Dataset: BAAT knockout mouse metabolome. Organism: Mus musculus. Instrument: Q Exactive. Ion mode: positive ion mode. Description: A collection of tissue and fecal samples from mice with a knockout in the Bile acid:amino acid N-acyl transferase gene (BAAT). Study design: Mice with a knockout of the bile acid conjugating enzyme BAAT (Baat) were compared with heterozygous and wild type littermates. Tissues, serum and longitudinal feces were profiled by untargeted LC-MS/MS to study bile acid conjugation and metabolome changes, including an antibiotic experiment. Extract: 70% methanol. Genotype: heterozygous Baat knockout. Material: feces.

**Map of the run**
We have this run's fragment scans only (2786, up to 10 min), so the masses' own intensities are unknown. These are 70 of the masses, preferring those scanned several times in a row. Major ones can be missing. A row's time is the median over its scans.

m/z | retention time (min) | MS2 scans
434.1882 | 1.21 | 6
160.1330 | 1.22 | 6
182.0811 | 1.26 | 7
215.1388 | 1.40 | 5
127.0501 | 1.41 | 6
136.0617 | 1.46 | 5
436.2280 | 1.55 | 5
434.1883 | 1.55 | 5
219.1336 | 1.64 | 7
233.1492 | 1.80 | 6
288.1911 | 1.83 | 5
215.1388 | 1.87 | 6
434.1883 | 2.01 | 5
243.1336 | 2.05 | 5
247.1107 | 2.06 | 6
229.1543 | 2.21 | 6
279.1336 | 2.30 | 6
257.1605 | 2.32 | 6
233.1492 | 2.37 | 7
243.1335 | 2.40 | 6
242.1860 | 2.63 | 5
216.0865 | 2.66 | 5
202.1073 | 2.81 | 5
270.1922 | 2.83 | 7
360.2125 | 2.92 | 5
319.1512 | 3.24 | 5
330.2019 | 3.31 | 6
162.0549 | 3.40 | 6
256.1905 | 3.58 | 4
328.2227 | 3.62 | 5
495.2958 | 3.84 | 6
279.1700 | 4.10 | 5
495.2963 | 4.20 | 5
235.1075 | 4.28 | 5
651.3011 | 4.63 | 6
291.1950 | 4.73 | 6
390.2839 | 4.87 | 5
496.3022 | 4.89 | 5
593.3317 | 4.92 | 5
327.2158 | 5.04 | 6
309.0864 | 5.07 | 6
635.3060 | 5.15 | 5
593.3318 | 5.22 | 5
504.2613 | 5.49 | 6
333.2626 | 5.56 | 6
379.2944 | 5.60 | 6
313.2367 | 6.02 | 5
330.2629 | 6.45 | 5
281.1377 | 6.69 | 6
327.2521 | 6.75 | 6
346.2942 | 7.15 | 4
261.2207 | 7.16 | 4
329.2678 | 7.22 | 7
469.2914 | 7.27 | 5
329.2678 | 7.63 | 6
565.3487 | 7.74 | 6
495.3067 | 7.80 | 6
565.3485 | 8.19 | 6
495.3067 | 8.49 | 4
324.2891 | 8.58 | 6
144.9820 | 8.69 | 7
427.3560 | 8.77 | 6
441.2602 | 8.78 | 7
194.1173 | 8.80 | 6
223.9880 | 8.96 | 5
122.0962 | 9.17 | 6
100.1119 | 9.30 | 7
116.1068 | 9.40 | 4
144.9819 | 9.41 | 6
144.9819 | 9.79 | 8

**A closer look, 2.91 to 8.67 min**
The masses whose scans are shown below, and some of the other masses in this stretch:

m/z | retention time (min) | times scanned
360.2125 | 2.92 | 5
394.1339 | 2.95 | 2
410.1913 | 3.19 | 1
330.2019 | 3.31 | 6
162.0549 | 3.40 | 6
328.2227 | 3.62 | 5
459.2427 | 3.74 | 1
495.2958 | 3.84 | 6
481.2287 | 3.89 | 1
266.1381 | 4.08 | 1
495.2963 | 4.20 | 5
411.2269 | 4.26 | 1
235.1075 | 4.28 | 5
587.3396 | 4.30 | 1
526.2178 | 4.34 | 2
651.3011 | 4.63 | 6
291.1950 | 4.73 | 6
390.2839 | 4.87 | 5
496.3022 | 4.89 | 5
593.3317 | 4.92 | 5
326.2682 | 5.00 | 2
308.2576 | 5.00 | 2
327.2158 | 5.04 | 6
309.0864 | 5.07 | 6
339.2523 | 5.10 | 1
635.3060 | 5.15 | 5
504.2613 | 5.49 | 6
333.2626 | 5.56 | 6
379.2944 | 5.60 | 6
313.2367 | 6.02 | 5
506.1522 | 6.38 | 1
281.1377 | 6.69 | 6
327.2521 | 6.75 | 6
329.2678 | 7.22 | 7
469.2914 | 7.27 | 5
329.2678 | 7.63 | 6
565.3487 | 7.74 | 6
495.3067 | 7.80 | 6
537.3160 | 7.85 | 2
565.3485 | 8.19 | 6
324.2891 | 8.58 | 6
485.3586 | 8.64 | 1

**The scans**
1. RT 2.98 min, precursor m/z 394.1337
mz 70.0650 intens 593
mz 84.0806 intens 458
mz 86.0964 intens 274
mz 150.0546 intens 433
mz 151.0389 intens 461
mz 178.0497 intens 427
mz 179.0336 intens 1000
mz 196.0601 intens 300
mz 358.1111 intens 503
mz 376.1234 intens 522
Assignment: [M+H]+ of C15H23NO11; a weak lead is CC(=O)NC1C(O)CC(O)(C(=O)O)OC1C(OC(C)=O)C(O)COC(C)=O or something close to it.
Annotated peaks: 376.1234 C15H22NO10+ (loss of H2O); 196.0601 C9H10NO4+; 179.0336 C9H7O4+; 178.0497 C9H8NO3+; 151.0389 C8H7O3+; 150.0546 C8H8NO2+; 86.0964 C5H12N+; 84.0806 C5H10N+; 70.0650 C4H8N+
Candidates for C15H23NO11 [M+H]+, with the chance of each: CC(=O)NC1C(O)CC(O)(C(=O)O)OC1C(OC(C)=O)C(O)COC(C)=O: 0.19; CC(=O)NC1C(O)CC(O)(C(=O)O)OC1C(O)C(COC(C)=O)OC(C)=O: 0.14; CC(=O)NC(C(O)CC(=O)C(=O)O)C(O)C(OC(C)=O)C(O)COC(C)=O: 0.06; CC(=O)NC(C(O)CC(=O)C(=O)O)C(O)C(O)C(COC(C)=O)OC(C)=O: 0.04; other: 0.57

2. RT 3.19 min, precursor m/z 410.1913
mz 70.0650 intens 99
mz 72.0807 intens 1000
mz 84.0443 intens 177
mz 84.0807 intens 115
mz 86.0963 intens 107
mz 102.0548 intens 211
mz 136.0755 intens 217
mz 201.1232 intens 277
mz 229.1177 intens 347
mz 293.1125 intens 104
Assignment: Likely formula C19H27N3O7 ([M+H]+, ion C19H28N3O7+). Class: Polypeptides.
Annotated peaks: 293.1125 C14H17N2O5+; 229.1177 C10H17N2O4+; 201.1232 C9H17N2O3+; 136.0755 C8H10NO+; 102.0548 C4H8NO2+; 86.0963 C5H12N+; 84.0807 C5H10N+; 84.0443 C4H6NO+; 72.0807 C4H10N+; 70.0650 C4H8N+
Candidates for C19H27N3O7 [M+H]+, with the chance of each: Val-Glu-Tyr, CC(C)C(N)C(=O)NC(CCC(=O)O)C(=O)NC(Cc1ccc(O)cc1)C(=O)O: 0.48; Glu-Val-Tyr, CC(C)C(NC(=O)C(N)CCC(=O)O)C(=O)NC(Cc1ccc(O)cc1)C(=O)O: 0.08; other: 0.44

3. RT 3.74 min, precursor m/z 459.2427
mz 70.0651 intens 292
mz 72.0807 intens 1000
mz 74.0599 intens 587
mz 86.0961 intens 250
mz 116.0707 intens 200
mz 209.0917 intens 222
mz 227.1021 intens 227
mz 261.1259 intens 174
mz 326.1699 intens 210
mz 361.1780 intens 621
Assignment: Likely formula C20H34N4O8 ([M+H]+, ion C20H35N4O8+).
Annotated peaks: 326.1699 C15H24N3O5+; 227.1021 C10H15N2O4+; 209.0917 C10H13N2O3+; 116.0707 C5H10NO2+; 86.0961 C5H12N+; 74.0599 C3H8NO+; 72.0807 C4H10N+; 70.0651 C4H8N+
Candidates for C20H34N4O8 [M+H]+, with the chance of each: CC(=O)NC(C(=O)NC(C(=O)NC(C(=O)N1CCCC1C(=O)O)C(C)C)C(C)O)C(C)O (in silico): 0.19; other: 0.81

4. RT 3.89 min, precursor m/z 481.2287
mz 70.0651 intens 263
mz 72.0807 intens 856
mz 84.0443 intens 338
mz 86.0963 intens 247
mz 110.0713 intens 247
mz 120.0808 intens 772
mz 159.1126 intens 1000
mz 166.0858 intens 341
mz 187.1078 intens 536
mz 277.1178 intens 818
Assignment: Likely formula C22H32N4O8 ([M+H]+, ion C22H33N4O8+). Class: Polypeptides.
Annotated peaks: 277.1178 C14H17N2O4+; 187.1078 C8H15N2O3+; 166.0858 C9H12NO2+; 159.1126 C7H15N2O2+; 120.0808 C8H10N+; 110.0713 C5H8N3+; 86.0963 C5H12N+; 84.0443 C4H6NO+; 72.0807 C4H10N+; 70.0651 C4H8N+
Candidates for C22H32N4O8 [M+H]+, with the chance of each: CC(C)C(NC(=O)C(N)CO)C(=O)NC(CCC(=O)O)C(=O)NC(Cc1ccccc1)C(=O)O (in silico): 0.22; other: 0.78

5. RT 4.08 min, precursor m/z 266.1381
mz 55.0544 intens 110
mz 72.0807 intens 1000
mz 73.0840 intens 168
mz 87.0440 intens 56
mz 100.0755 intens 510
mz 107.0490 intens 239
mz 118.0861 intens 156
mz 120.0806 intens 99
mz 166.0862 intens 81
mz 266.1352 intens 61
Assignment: Ion formula probably C14H20NO4+. This ion alone may not settle the call.
Annotated peaks: 266.1352 C14H20NO4+ (precursor); 166.0862 C9H12NO2+; 120.0806 C8H10N+; 118.0861 C5H12NO2+; 107.0490 C7H7O+; 100.0755 C5H10NO+; 87.0440 C4H7O2+; 72.0807 C4H10N+; 55.0544 C4H7+

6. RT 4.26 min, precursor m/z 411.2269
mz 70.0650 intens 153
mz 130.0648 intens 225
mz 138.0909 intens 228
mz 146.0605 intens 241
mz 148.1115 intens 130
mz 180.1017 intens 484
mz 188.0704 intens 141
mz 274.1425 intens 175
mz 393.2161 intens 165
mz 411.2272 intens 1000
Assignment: Likely formula C24H30N2O4 ([M+H]+, ion C24H31N2O4+). This scan alone may not settle the call.
Annotated peaks: 411.2272 C24H31N2O4+ (precursor); 393.2161 C24H29N2O3+ (loss of H2O); 274.1425 C16H20NO3+; 188.0704 C11H10NO2+; 180.1017 C10H14NO2+; 148.1115 C10H14N+; 146.0605 C9H8NO+; 138.0909 C8H12NO+; 130.0648 C9H8N+; 70.0650 C4H8N+

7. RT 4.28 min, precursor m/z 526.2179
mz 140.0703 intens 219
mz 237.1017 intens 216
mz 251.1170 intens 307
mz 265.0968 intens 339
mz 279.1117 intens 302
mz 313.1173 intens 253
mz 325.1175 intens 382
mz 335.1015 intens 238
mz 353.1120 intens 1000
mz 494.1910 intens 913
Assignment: Neutral losses: CH4O to 494.1910. Small ions: 140.0703 C7H10NO2+. Tentative formulas, best first: C27H32N3O8+, score 0.17.

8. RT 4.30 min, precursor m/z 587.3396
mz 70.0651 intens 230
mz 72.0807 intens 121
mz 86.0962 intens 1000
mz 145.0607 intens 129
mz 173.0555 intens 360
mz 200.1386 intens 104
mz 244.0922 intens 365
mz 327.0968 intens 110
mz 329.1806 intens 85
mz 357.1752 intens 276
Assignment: Ion formula probably C26H47N6O9+.
Annotated peaks: 357.1752 C15H25N4O6+; 244.0922 C9H14N3O5+; 200.1386 C9H18N3O2+; 173.0555 C6H9N2O4+; 145.0607 C5H9N2O3+; 86.0962 C5H12N+; 72.0807 C4H10N+; 70.0651 C4H8N+

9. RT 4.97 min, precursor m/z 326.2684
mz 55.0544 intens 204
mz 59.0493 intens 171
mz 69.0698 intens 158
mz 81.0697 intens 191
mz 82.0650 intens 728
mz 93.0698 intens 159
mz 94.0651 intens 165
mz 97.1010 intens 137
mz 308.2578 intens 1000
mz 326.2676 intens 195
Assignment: A weak lead: SPB 19:3;O3, C19H35NO3, [M+H]+.
Annotated peaks: 326.2676 C19H36NO3+ (precursor); 308.2578 C19H34NO2+ (loss of H2O); 97.1010 C7H13+; 94.0651 C6H8N+; 93.0698 C7H9+; 82.0650 C5H8N+; 81.0697 C6H9+; 69.0698 C5H9+; 59.0493 C3H7O+; 55.0544 C4H7+

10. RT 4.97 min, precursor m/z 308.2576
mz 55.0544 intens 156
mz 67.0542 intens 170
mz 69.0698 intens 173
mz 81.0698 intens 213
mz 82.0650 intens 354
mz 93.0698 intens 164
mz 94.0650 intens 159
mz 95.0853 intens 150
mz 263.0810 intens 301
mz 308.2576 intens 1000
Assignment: Comes out with scan 9, and the two masses fit one molecule, C19H35NO3, as [M+H]+ there and [M+H-H2O]+ here. The ion is then C19H34NO2+.
Annotated peaks: 308.2576 C19H34NO2+ (precursor); 95.0853 C7H11+; 94.0650 C6H8N+; 93.0698 C7H9+; 82.0650 C5H8N+; 81.0698 C6H9+; 69.0698 C5H9+; 67.0542 C5H7+; 55.0544 C4H7+

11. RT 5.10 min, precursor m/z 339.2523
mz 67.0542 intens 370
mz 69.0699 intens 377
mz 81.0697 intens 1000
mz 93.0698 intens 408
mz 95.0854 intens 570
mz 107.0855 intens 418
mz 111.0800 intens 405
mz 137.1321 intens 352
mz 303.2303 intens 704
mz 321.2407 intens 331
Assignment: Likely formula C20H34O4 ([M+H]+, ion C20H35O4+).
Annotated peaks: 321.2407 C20H33O3+ (loss of H2O); 303.2303 C20H31O2+ (loss of 2 H2O); 137.1321 C10H17+; 111.0800 C7H11O+; 107.0855 C8H11+; 95.0854 C7H11+; 93.0698 C7H9+; 81.0697 C6H9+; 69.0699 C5H9+; 67.0542 C5H7+

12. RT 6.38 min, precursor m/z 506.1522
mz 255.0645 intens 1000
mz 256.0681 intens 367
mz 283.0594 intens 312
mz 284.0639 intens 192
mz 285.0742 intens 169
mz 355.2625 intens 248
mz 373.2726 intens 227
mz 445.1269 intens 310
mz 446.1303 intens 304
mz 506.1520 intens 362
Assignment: Likely formula C28H24O9 ([M+H]+, ion C28H25O9+). What was isolated is the M+1 isotope of that ion.

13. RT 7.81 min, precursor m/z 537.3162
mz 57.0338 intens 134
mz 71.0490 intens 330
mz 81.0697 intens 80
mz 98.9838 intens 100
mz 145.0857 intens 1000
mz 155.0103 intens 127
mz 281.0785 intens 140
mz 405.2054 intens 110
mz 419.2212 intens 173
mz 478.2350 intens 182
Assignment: Ion formula probably C26H50O9P+.
Annotated peaks: 281.0785 C10H18O7P+; 155.0103 C3H8O5P+; 145.0857 C7H13O3+; 98.9838 H4O4P+; 81.0697 C6H9+; 71.0490 C4H7O+; 57.0338 C3H5O+

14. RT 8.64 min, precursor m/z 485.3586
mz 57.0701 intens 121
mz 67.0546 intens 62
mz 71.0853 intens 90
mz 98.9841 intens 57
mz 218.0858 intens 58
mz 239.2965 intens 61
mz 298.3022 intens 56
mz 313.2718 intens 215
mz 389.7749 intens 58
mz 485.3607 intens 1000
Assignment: Small ions: 71.0853 C5H11+, 67.0546 C5H7+, 57.0701 C4H9+.

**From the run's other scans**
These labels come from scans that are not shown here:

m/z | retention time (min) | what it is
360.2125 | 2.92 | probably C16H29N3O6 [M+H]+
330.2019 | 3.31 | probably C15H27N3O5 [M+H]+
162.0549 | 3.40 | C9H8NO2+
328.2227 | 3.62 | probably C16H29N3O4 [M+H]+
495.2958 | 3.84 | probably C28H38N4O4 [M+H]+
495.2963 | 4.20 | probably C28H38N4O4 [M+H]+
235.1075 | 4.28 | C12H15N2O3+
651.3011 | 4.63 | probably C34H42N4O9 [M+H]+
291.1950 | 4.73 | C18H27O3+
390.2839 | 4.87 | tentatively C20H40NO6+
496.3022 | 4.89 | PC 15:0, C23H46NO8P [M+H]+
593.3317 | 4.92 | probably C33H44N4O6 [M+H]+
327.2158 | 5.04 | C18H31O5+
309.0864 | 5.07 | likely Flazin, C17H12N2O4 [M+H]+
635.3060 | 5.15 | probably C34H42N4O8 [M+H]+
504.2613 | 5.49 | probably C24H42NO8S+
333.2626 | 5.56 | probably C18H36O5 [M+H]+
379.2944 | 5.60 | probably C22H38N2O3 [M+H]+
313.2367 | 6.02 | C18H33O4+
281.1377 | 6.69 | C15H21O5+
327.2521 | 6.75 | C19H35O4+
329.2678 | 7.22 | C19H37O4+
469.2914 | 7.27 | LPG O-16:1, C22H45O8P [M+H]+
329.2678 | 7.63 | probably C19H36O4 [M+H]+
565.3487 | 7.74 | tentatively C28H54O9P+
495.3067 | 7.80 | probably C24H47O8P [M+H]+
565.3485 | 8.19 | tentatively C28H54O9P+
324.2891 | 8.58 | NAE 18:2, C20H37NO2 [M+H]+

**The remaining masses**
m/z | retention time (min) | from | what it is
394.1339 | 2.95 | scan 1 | tentatively CC(=O)NC1C(O)CC(O)(C(=O)O)OC1C(OC(C)=O)C(O)COC(C)=O or an isomer, C15H23NO11 [M+H]+
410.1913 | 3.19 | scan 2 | probably C19H27N3O7 [M+H]+
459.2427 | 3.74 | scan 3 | probably C20H34N4O8 [M+H]+
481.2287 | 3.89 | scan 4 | probably C22H32N4O8 [M+H]+
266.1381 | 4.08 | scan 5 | tentatively C14H20NO4+
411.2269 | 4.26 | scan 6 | probably C24H30N2O4 [M+H]+
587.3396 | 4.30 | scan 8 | tentatively C26H47N6O9+
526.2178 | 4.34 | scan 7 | not assigned
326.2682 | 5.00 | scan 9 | tentatively SPB 19:3;O3, C19H35NO3 [M+H]+
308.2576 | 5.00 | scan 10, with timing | probably [M+H-H2O]+ of the molecule that gives 326.2682 (tentatively SPB 19:3;O3)
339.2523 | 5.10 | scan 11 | probably C20H34O4 [M+H]+
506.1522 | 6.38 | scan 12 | perhaps an isotope peak of C28H25O9+
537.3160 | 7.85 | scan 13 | tentatively C26H50O9P+
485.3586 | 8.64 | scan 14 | not assigned

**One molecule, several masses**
- At 5.00 min, 2 masses probably come from one molecule, tentatively SPB 19:3;O3 (C19H35NO3): 326.2682 [M+H]+ and 308.2576 [M+H-H2O]+.